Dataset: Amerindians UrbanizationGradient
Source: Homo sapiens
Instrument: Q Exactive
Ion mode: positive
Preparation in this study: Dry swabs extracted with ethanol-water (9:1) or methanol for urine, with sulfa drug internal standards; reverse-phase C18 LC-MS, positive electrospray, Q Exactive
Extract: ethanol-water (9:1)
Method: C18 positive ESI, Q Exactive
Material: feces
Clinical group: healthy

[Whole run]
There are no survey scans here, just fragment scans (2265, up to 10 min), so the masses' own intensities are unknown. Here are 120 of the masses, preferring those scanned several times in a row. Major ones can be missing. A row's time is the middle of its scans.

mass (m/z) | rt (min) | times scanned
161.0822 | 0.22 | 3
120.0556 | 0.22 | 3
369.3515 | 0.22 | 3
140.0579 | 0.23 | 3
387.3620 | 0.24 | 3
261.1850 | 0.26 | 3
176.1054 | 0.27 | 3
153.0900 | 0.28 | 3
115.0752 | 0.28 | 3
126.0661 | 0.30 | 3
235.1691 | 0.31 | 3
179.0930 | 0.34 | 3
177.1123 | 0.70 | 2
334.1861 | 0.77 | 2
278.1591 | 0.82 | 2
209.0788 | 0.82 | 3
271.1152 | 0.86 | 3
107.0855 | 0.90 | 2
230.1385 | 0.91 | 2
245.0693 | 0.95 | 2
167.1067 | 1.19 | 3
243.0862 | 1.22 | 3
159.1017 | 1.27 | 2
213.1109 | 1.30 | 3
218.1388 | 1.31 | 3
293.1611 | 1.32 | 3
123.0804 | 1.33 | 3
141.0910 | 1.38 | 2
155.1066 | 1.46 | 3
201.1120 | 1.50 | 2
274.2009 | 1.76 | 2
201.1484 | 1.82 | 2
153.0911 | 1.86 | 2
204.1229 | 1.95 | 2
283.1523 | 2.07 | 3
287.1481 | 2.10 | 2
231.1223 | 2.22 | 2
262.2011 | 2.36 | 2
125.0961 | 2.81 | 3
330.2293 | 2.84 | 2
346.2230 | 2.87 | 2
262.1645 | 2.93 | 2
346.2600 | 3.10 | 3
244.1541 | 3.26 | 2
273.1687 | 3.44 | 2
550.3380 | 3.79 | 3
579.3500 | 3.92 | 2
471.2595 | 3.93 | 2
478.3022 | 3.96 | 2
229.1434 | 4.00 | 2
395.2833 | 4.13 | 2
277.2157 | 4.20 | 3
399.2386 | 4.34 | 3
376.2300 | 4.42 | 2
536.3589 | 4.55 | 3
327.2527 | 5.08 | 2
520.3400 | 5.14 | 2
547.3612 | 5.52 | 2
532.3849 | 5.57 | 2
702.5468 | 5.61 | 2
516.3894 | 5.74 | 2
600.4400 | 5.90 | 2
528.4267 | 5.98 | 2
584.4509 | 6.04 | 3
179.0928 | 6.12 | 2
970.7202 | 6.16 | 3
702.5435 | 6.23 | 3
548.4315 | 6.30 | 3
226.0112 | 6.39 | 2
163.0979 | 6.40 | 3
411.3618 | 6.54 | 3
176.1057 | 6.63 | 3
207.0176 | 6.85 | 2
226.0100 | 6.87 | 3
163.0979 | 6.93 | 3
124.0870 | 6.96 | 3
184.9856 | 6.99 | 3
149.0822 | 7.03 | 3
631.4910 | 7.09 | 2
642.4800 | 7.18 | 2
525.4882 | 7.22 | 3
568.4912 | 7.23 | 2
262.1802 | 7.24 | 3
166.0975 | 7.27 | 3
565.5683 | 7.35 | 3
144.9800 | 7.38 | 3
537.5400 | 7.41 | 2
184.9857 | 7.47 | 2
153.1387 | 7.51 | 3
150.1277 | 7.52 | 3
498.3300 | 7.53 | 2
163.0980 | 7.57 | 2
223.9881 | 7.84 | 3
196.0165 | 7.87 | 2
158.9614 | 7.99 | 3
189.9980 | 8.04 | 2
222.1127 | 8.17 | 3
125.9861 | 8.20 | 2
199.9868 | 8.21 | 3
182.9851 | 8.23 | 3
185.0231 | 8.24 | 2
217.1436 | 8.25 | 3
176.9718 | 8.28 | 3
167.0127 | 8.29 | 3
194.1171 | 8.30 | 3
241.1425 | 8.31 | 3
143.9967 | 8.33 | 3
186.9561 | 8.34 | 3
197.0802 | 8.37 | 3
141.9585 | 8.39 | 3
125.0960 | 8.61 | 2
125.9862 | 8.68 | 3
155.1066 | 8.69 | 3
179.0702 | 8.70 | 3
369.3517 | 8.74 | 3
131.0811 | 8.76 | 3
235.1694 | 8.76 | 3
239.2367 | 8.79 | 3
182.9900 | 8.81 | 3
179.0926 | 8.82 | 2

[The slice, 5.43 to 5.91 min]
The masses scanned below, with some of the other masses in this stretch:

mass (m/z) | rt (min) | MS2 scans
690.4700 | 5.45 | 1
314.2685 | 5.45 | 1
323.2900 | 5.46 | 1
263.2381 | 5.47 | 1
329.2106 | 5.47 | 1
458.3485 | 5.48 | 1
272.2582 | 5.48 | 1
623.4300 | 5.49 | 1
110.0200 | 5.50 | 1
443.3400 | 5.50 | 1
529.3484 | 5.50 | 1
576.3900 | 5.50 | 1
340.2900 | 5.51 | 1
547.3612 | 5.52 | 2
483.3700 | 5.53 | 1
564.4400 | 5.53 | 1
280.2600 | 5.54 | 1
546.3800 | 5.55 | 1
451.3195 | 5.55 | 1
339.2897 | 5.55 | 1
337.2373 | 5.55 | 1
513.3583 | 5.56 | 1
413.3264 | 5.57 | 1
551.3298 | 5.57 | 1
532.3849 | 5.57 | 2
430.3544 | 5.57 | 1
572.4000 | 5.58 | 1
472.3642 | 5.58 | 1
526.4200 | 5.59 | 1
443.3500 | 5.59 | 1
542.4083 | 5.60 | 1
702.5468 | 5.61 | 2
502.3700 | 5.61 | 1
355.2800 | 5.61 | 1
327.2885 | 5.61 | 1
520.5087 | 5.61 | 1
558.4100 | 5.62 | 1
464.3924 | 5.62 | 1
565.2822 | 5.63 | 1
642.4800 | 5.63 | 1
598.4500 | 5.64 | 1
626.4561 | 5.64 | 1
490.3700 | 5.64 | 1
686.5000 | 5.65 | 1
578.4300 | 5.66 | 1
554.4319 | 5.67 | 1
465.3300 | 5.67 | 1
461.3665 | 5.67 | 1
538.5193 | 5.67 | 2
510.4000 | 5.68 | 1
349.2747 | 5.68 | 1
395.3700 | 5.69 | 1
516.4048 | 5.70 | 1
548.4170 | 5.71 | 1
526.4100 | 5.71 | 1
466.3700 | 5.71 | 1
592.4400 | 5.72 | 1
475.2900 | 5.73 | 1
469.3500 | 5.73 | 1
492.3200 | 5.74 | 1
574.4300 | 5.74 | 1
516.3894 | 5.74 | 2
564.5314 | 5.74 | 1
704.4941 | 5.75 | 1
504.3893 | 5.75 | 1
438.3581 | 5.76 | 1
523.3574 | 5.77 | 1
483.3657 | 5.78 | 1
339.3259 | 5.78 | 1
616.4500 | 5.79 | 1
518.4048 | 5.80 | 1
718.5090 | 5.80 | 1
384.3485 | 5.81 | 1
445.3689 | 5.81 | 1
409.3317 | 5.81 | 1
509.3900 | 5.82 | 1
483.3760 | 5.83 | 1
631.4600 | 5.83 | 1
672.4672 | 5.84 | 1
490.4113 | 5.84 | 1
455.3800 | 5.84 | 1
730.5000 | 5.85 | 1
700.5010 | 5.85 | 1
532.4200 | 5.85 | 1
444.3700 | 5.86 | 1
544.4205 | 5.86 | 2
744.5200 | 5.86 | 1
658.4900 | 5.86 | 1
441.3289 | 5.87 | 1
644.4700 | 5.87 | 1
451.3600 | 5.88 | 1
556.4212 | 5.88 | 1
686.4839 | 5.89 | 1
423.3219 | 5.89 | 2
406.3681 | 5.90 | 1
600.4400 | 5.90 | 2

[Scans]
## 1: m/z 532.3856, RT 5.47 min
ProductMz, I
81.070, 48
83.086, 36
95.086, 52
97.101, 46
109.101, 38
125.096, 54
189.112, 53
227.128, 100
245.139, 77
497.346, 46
Ion formula probably C28H54NO8+.
Peak formulas, by exact mass: 81.070 C6H9+ | 83.086 C6H11+ | 95.086 C7H11+ | 97.101 C7H13+ | 109.101 C8H13+ | 189.112 C9H17O4+ | 227.128 C12H19O4+ | 245.139 C12H21O5+ | 497.346 C28H49O7+ loss of H2O + NH3

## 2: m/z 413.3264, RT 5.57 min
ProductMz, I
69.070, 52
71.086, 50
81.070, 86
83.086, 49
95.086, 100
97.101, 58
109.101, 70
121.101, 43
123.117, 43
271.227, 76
Ion formula probably C24H45O5+. Another ion of the same compound would help confirm this. Estimated probability 0.89.
Peak formulas, by exact mass: 69.070 C5H9+ | 71.086 C5H11+ | 81.070 C6H9+ | 83.086 C6H11+ | 95.086 C7H11+ | 97.101 C7H13+ | 109.101 C8H13+ | 123.117 C9H15+ | 271.227 C16H31O3+

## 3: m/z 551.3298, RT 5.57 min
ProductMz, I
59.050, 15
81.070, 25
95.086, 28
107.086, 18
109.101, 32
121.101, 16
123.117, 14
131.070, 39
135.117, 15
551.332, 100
Fragments with one fitting formula: 135.117 C10H15+, 131.070 C6H11O3+, 123.117 C9H15+, 109.101 C8H13+, 107.086 C8H11+, 95.086 C7H11+, 81.070 C6H9+, 59.050 C3H7O+. Candidate ion formulas, none certain: C33H47N2O3S+ 0.11. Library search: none.

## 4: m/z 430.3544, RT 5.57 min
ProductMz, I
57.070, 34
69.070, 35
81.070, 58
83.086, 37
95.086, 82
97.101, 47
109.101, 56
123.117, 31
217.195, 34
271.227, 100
Ion formula probably C24H48NO5+. Another ion of the same compound would help confirm this. Estimated probability 0.84.
Peak formulas, by exact mass: 57.070 C4H9+ | 69.070 C5H9+ | 81.070 C6H9+ | 83.086 C6H11+ | 95.086 C7H11+ | 97.101 C7H13+ | 109.101 C8H13+ | 123.117 C9H15+ | 217.195 C16H25+ | 271.227 C16H31O3+

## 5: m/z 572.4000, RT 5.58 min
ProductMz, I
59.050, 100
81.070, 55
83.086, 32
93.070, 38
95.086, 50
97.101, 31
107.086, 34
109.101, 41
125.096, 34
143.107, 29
Ion formula probably C27H58NO11+. This spectrum alone may not be enough to confirm it. Estimated probability 0.60.
Peak formulas, by exact mass: 59.050 C3H7O+ | 81.070 C6H9+ | 83.086 C6H11+ | 93.070 C7H9+ | 95.086 C7H11+ | 97.101 C7H13+ | 107.086 C8H11+ | 109.101 C8H13+ | 143.107 C8H15O2+
Candidates for C27H54O11 [M+NH4]+, with the chance of each: CCCCCCCCC(=O)OCCOCCOCCOCCOCCOCCOCCOCCOCCO (0.39) | other (0.61)

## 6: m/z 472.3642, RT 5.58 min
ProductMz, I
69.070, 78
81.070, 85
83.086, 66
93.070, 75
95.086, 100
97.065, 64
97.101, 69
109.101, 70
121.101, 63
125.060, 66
Ion formula probably C26H50NO6+. Another ion of the same compound would help confirm this. Estimated probability 0.77.
Peak formulas, by exact mass: 69.070 C5H9+ | 81.070 C6H9+ | 83.086 C6H11+ | 93.070 C7H9+ | 95.086 C7H11+ | 97.065 C6H9O+ | 97.101 C7H13+ | 109.101 C8H13+ | 125.060 C7H9O2+

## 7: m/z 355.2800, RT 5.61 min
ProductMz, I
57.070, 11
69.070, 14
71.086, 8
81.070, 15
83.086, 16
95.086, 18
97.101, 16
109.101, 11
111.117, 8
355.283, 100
Fragments with one fitting formula: 111.117 C8H15+, 109.101 C8H13+, 97.101 C7H13+, 95.086 C7H11+, 83.086 C6H11+, 81.070 C6H9+, 71.086 C5H11+, 69.070 C5H9+, 57.070 C4H9+. No formula scored well. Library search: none.

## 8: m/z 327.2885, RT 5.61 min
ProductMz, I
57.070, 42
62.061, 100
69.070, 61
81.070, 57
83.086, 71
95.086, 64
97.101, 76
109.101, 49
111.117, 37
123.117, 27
Composition C20H39O3+; not identified further. Estimated probability 0.97.
Peak formulas, by exact mass: 57.070 C4H9+ | 69.070 C5H9+ | 81.070 C6H9+ | 83.086 C6H11+ | 95.086 C7H11+ | 97.101 C7H13+ | 109.101 C8H13+ | 111.117 C8H15+ | 123.117 C9H15+

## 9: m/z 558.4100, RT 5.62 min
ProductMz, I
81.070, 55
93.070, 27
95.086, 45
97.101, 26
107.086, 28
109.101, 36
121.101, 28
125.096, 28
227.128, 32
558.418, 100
Fragments with one fitting formula: 109.101 C8H13+, 107.086 C8H11+, 97.101 C7H13+, 95.086 C7H11+, 93.070 C7H9+, 81.070 C6H9+. No formula scored well. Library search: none.

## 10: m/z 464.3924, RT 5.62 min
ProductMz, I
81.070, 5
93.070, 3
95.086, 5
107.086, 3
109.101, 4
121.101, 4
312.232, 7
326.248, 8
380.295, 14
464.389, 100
Fragments with one fitting formula: 109.101 C8H13+, 107.086 C8H11+, 95.086 C7H11+, 93.070 C7H9+, 81.070 C6H9+. No formula scored well. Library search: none.

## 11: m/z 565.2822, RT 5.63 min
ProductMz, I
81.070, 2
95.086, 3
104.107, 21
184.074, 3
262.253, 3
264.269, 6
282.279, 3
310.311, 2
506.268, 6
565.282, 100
Fragments with one fitting formula: 104.107 C5H14NO+, 95.086 C7H11+, 81.070 C6H9+. Commonly read as 104.107 (choline), though other structures fit. No formula scored well. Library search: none.

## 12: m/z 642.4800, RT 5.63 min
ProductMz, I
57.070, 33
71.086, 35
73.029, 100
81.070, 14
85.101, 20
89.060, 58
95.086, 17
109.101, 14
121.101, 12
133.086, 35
Ion C32H68NO11+, likely [M+NH4]+ of C32H64O11; structure open. This scan alone may not settle the call. Estimated probability 0.84.
Peak formulas, by exact mass: 57.070 C4H9+ | 71.086 C5H11+ | 73.029 C3H5O2+ | 81.070 C6H9+ | 85.101 C6H13+ | 89.060 C4H9O2+ | 95.086 C7H11+ | 109.101 C8H13+
Candidates for C32H64O11 [M+NH4]+, with the chance of each: CCCCCCCCCCCCCOCCOCCOCCOCCOCCOCCOCCOCCOCCOC=O (in silico) (0.12) | CCCCCCCCCCCCCOCCOCCOCCOCCOCCOCCOCCOCCOCCC(=O)O (0.04) | other (0.84)

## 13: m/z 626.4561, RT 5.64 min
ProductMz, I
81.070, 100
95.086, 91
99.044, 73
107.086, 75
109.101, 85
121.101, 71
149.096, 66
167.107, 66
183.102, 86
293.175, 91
Fragments with one fitting formula: 149.096 C10H13O+, 109.101 C8H13+, 107.086 C8H11+, 99.044 C5H7O2+, 95.086 C7H11+, 81.070 C6H9+. Candidate ion formulas, none certain: C34H64N3O5S+ 0.33. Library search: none.

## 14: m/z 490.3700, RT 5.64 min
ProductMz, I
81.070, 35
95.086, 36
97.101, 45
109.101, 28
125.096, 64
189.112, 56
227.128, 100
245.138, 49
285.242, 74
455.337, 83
Fragments with one fitting formula: 109.101 C8H13+, 97.101 C7H13+, 95.086 C7H11+, 81.070 C6H9+. No formula scored well. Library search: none.

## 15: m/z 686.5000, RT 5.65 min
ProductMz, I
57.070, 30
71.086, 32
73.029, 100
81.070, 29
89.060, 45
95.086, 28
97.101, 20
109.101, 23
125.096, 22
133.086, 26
Fragments with one fitting formula: 109.101 C8H13+, 97.101 C7H13+, 95.086 C7H11+, 89.060 C4H9O2+, 81.070 C6H9+, 73.029 C3H5O2+, 71.086 C5H11+, 57.070 C4H9+. Commonly read as 89.060 (polyethylene glycol unit), though other structures fit. No formula scored well. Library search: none.

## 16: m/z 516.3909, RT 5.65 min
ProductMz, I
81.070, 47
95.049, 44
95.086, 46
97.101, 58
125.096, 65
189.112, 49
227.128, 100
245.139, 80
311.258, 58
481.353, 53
Ion formula probably C28H54NO7+.
Peak formulas, by exact mass: 81.070 C6H9+ | 95.049 C6H7O+ | 95.086 C7H11+ | 97.101 C7H13+ | 189.112 C9H17O4+ | 227.128 C12H19O4+ | 245.139 C12H21O5+ | 311.258 C19H35O3+ | 481.353 C28H49O6+ loss of H2O + NH3

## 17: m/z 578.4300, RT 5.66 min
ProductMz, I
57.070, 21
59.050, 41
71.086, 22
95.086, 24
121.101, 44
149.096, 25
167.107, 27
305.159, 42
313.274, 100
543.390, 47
Fragments with one fitting formula: 149.096 C10H13O+, 95.086 C7H11+, 71.086 C5H11+, 59.050 C3H7O+, 57.070 C4H9+. No formula scored well. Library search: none.

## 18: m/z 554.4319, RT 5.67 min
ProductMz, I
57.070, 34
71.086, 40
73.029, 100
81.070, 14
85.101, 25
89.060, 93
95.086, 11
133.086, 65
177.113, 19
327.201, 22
Fragments with one fitting formula: 95.086 C7H11+, 89.060 C4H9O2+, 85.101 C6H13+, 81.070 C6H9+, 73.029 C3H5O2+, 71.086 C5H11+, 57.070 C4H9+. Commonly read as 89.060 (polyethylene glycol unit), though other structures fit. No formula scored well. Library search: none.

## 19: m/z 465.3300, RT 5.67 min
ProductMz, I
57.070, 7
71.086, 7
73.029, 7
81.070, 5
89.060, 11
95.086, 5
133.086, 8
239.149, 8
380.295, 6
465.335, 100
Fragments with one fitting formula: 95.086 C7H11+, 89.060 C4H9O2+, 81.070 C6H9+, 73.029 C3H5O2+, 71.086 C5H11+, 57.070 C4H9+. Commonly read as 89.060 (polyethylene glycol unit), though other structures fit. No formula scored well. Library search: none.

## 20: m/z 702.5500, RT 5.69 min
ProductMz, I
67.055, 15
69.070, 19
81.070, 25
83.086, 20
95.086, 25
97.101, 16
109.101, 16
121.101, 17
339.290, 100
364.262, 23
Candidate ion formulas, none certain: C39H76NO9+ 0.76. If right, neutral C39H75NO9, [M+H]+. If C39H76NO9+: assigned ions: 339.290 C21H39O3+, 109.101 C8H13+, 97.101 C7H13+, 95.086 C7H11+, 83.086 C6H11+, 81.070 C6H9+, 69.070 C5H9+, 67.055 C5H7+. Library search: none.

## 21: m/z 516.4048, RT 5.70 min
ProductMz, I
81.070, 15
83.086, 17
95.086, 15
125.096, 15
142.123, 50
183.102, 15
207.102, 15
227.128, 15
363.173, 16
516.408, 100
Fragments with one fitting formula: 142.123 C8H16NO+, 95.086 C7H11+, 83.086 C6H11+, 81.070 C6H9+. No formula scored well. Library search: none.

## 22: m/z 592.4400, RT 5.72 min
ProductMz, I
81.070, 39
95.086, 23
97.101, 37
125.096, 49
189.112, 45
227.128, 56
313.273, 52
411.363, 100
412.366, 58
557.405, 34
Neutral losses: H2O + NH3 to 557.405. Fragments with one fitting formula: 97.101 C7H13+, 95.086 C7H11+, 81.070 C6H9+. No formula scored well. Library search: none.

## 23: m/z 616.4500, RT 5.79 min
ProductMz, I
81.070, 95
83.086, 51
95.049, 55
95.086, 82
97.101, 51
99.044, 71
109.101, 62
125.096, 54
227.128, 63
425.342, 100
Fragments with one fitting formula: 109.101 C8H13+, 99.044 C5H7O2+, 97.101 C7H13+, 95.086 C7H11+, 95.049 C6H7O+, 83.086 C6H11+, 81.070 C6H9+. No formula scored well. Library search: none.

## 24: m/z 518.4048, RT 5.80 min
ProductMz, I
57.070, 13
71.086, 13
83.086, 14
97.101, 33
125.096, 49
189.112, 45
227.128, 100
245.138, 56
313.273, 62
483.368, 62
Ion formula probably C28H56NO7+.
Peak formulas, by exact mass: 57.070 C4H9+ | 71.086 C5H11+ | 83.086 C6H11+ | 97.101 C7H13+ | 189.112 C9H17O4+ | 227.128 C12H19O4+ | 245.138 C12H21O5+ | 313.273 C19H37O3+ | 483.368 C28H51O6+ loss of H2O + NH3

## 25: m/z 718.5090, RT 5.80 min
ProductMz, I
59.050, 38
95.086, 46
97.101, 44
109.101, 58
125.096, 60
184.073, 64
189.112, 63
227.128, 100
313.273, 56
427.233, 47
Fragments with one fitting formula: 109.101 C8H13+, 97.101 C7H13+, 95.086 C7H11+, 59.050 C3H7O+. No formula scored well. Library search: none.

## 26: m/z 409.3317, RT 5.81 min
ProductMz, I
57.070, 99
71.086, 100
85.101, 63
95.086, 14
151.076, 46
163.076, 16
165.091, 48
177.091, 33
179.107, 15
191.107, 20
Composition C25H45O4+; not identified further. This scan alone may not settle the call. Estimated probability 0.92.
Peak formulas, by exact mass: 57.070 C4H9+ | 71.086 C5H11+ | 85.101 C6H13+ | 95.086 C7H11+ | 151.076 C9H11O2+ | 163.076 C10H11O2+ | 165.091 C10H13O2+ | 177.091 C11H13O2+ | 179.107 C11H15O2+ | 191.107 C12H15O2+

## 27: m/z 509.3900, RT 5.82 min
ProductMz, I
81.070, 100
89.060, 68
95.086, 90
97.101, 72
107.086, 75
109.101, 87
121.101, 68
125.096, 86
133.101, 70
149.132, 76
Fragments with one fitting formula: 149.132 C11H17+, 109.101 C8H13+, 107.086 C8H11+, 97.101 C7H13+, 95.086 C7H11+, 89.060 C4H9O2+, 81.070 C6H9+. Commonly read as 89.060 (polyethylene glycol unit), though other structures fit. No formula scored well. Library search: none.

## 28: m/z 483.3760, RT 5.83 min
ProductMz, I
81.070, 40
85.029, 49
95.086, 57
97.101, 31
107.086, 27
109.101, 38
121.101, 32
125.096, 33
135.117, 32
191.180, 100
Fragments with one fitting formula: 135.117 C10H15+, 109.101 C8H13+, 107.086 C8H11+, 97.101 C7H13+, 95.086 C7H11+, 85.029 C4H5O2+, 81.070 C6H9+. No formula scored well. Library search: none.

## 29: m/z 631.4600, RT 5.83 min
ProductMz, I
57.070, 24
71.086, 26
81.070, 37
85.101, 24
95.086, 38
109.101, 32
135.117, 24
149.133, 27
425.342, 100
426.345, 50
Fragments with one fitting formula: 149.133 C11H17+, 135.117 C10H15+, 109.101 C8H13+, 95.086 C7H11+, 85.101 C6H13+, 81.070 C6H9+, 71.086 C5H11+, 57.070 C4H9+. No formula scored well. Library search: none.

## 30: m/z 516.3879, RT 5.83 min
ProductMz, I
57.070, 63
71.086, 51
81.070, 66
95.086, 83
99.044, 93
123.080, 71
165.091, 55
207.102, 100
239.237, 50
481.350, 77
Ion C28H54NO7+, likely [M+NH4]+ of C28H50O7; structure open. Estimated probability 0.81.
Peak formulas, by exact mass: 57.070 C4H9+ | 71.086 C5H11+ | 81.070 C6H9+ | 95.086 C7H11+ | 99.044 C5H7O2+ | 165.091 C10H13O2+ | 207.102 C12H15O3+ | 239.237 C16H31O+

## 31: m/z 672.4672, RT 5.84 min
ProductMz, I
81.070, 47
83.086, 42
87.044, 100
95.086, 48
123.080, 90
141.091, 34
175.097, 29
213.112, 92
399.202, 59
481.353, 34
Ion formula probably C36H66NO10+.
Peak formulas, by exact mass: 81.070 C6H9+ | 83.086 C6H11+ | 87.044 C4H7O2+ | 95.086 C7H11+ | 141.091 C8H13O2+ | 175.097 C8H15O4+ | 213.112 C11H17O4+ | 399.202 C20H31O8+ | 481.353 C28H49O6+

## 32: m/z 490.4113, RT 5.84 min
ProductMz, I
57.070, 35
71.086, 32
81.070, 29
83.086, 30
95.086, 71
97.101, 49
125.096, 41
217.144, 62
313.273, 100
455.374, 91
Ion formula probably C27H56NO6+.
Peak formulas, by exact mass: 57.070 C4H9+ | 71.086 C5H11+ | 81.070 C6H9+ | 83.086 C6H11+ | 95.086 C7H11+ | 97.101 C7H13+ | 217.144 C11H21O4+ | 313.273 C19H37O3+ | 455.374 C27H51O5+ loss of H2O + NH3

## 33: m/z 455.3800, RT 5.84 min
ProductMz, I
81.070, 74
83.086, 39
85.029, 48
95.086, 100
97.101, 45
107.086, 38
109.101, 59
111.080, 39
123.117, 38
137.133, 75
Fragments with one fitting formula: 137.133 C10H17+, 123.117 C9H15+, 111.080 C7H11O+, 109.101 C8H13+, 107.086 C8H11+, 97.101 C7H13+, 95.086 C7H11+, 85.029 C4H5O2+, 83.086 C6H11+, 81.070 C6H9+. No formula scored well. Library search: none.

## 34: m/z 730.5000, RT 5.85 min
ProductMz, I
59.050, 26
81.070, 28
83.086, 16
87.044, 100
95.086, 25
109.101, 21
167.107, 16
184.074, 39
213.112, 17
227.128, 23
Fragments with one fitting formula: 109.101 C8H13+, 95.086 C7H11+, 87.044 C4H7O2+, 83.086 C6H11+, 81.070 C6H9+, 59.050 C3H7O+. Candidate ion formulas, none certain: C39H73NO9P+ 0.42. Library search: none.

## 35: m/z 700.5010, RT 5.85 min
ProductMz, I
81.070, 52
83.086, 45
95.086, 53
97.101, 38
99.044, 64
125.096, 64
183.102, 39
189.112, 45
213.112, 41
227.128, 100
Ion formula probably C38H70NO10+.
Peak formulas, by exact mass: 81.070 C6H9+ | 83.086 C6H11+ | 95.086 C7H11+ | 97.101 C7H13+ | 99.044 C5H7O2+ | 183.102 C10H15O3+ | 189.112 C9H17O4+ | 213.112 C11H17O4+ | 227.128 C12H19O4+

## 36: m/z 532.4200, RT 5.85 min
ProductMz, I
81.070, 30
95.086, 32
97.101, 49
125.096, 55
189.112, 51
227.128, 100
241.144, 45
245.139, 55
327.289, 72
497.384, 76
Ion formula probably C29H58NO7+.
Peak formulas, by exact mass: 81.070 C6H9+ | 95.086 C7H11+ | 97.101 C7H13+ | 189.112 C9H17O4+ | 227.128 C12H19O4+ | 241.144 C13H21O4+ | 245.139 C12H21O5+ | 327.289 C20H39O3+ | 497.384 C29H53O6+ loss of H2O + NH3

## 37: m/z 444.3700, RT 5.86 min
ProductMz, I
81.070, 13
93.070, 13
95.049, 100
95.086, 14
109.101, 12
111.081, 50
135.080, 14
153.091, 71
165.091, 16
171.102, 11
Ion formula probably C25H50NO5+. Estimated probability 0.69.
Peak formulas, by exact mass: 81.070 C6H9+ | 93.070 C7H9+ | 95.049 C6H7O+ | 95.086 C7H11+ | 109.101 C8H13+ | 111.081 C7H11O+ | 135.080 C9H11O+ | 153.091 C9H13O2+ | 165.091 C10H13O2+ | 171.102 C9H15O3+

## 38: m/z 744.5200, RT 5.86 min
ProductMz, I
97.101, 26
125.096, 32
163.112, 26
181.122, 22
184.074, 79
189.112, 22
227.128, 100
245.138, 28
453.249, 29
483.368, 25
Fragments with one fitting formula: 163.112 C11H15O+, 97.101 C7H13+. Candidate ion formulas, none certain: C40H75NO9P+ 0.24. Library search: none.

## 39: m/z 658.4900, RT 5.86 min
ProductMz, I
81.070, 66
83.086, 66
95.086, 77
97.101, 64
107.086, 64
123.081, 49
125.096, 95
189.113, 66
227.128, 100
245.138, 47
Ion C36H68NO9+, likely [M+NH4]+ of C36H64O9; structure open. This scan alone may not settle the call. Estimated probability 0.83.
Peak formulas, by exact mass: 81.070 C6H9+ | 83.086 C6H11+ | 95.086 C7H11+ | 97.101 C7H13+ | 107.086 C8H11+ | 189.113 C9H17O4+ | 227.128 C12H19O4+ | 245.138 C12H21O5+

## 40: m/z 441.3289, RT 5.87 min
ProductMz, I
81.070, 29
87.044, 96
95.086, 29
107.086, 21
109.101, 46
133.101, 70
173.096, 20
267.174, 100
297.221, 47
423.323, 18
Fragments with one fitting formula: 109.101 C8H13+, 107.086 C8H11+, 95.086 C7H11+, 87.044 C4H7O2+, 81.070 C6H9+. No formula scored well. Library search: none.

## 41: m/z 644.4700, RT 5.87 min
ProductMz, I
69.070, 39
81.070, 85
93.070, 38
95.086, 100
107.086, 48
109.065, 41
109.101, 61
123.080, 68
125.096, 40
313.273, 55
Ion C35H66NO9+, likely [M+NH4]+ of C35H62O9; structure open. Estimated probability 0.77.
Peak formulas, by exact mass: 69.070 C5H9+ | 81.070 C6H9+ | 93.070 C7H9+ | 95.086 C7H11+ | 107.086 C8H11+ | 109.065 C7H9O+ | 109.101 C8H13+ | 313.273 C19H37O3+

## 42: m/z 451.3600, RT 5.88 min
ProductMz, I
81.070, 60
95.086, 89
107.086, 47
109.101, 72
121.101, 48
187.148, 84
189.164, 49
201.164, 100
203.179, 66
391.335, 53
[M+H-H2O]+ of C31H48O3, probably methyl betulonate, C=C(C)C1CCC2(C(=O)OC)CCC3(C)C(CCC4C5(C)CCC(=O)C(C)(C)C5CCC43C)C12. Estimated probability 0.70. Class: Prenol lipids.
Peak formulas, by exact mass: 81.070 C6H9+ | 95.086 C7H11+ | 107.086 C8H11+ | 109.101 C8H13+ | 187.148 C14H19+ | 189.164 C14H21+ | 201.164 C15H21+ | 203.179 C15H23+ | 391.335 C29H43+ loss of C2H4O2
Candidates for C31H48O3 [M+H-H2O]+, with the chance of each: methyl betulonate, C=C(C)C1CCC2(C(=O)OC)CCC3(C)C(CCC4C5(C)CCC(=O)C(C)(C)C5CCC43C)C12 (0.70) | other (0.30)

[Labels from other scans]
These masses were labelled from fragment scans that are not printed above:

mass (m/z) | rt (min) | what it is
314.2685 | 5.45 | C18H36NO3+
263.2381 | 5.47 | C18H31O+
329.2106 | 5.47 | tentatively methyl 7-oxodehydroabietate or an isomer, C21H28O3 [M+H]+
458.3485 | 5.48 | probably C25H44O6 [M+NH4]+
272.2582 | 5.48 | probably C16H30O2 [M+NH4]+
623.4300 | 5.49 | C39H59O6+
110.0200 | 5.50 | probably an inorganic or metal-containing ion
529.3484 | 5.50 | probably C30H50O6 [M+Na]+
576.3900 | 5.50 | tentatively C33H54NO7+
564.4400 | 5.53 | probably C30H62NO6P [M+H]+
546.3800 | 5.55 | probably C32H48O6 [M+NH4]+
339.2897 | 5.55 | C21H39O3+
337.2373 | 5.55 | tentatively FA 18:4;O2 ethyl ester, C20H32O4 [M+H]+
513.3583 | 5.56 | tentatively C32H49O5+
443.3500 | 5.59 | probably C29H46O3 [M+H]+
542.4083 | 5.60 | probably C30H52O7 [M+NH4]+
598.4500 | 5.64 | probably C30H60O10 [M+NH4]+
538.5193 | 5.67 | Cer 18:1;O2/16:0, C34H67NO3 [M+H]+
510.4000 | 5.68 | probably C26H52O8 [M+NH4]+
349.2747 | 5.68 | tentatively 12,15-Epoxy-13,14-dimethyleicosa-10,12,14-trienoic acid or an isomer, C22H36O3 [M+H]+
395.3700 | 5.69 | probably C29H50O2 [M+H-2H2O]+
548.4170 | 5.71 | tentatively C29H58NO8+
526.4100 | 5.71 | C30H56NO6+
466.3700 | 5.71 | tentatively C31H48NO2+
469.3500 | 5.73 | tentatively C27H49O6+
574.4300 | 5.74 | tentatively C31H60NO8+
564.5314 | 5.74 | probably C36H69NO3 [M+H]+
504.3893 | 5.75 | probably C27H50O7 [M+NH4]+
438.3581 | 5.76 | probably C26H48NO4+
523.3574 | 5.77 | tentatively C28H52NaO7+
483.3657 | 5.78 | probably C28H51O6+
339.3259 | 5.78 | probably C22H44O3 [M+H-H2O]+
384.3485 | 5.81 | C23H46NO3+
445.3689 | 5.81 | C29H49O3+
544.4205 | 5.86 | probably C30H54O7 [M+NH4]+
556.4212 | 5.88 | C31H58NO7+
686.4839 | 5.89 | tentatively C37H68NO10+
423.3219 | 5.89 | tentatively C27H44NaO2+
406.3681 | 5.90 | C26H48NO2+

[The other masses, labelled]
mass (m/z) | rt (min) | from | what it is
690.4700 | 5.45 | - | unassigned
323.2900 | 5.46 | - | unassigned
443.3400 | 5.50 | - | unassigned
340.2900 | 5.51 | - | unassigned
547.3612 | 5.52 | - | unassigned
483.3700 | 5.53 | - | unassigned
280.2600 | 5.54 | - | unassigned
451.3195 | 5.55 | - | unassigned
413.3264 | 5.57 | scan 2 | tentatively C24H45O5+
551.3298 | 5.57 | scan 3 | unassigned
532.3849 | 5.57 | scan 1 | tentatively C28H54NO8+
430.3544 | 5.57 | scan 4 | tentatively C24H48NO5+
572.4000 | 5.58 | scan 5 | tentatively C27H58NO11+
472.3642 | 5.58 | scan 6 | tentatively C26H50NO6+
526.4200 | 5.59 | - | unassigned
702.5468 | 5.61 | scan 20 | unassigned
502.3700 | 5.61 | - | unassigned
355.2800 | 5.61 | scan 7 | unassigned
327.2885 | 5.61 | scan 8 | C20H39O3+
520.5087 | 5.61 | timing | probably [M+H-H2O]+ of the molecule that gives 538.5193 (Cer 18:1;O2/16:0)
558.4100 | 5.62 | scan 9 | unassigned
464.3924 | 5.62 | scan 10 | unassigned
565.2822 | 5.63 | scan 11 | unassigned
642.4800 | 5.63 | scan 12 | probably C32H64O11 [M+NH4]+
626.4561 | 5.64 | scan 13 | unassigned
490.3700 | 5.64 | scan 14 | unassigned
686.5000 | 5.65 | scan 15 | unassigned
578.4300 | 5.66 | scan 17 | unassigned
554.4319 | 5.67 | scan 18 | unassigned
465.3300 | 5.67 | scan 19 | unassigned
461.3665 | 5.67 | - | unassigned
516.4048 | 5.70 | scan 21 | unassigned
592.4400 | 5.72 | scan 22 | unassigned
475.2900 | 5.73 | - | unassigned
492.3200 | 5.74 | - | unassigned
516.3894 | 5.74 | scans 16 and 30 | probably C28H50O7 [M+NH4]+
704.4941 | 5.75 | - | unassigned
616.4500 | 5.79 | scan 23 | unassigned
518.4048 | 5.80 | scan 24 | tentatively C28H56NO7+
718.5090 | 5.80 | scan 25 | unassigned
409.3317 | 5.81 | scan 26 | probably C25H45O4+
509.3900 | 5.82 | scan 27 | unassigned
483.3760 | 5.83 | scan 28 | unassigned
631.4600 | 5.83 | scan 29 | unassigned
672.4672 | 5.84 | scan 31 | tentatively C36H66NO10+
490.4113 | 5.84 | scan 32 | tentatively C27H56NO6+
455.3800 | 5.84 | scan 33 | unassigned
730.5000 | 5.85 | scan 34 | unassigned
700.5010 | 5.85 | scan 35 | tentatively C38H70NO10+
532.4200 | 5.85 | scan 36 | tentatively C29H58NO7+
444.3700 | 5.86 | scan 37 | tentatively C25H50NO5+
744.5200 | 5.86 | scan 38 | unassigned
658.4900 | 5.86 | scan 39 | probably C36H64O9 [M+NH4]+
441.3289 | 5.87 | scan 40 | unassigned
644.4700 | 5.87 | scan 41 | probably C35H62O9 [M+NH4]+
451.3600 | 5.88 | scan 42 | likely methyl betulonate, C31H48O3 [M+H-H2O]+
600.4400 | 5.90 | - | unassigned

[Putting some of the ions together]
- At 5.67 min, 2 masses probably come from one molecule, Cer 18:1;O2/16:0 (C34H67NO3): 538.5193 [M+H]+ and 520.5087 [M+H-H2O]+.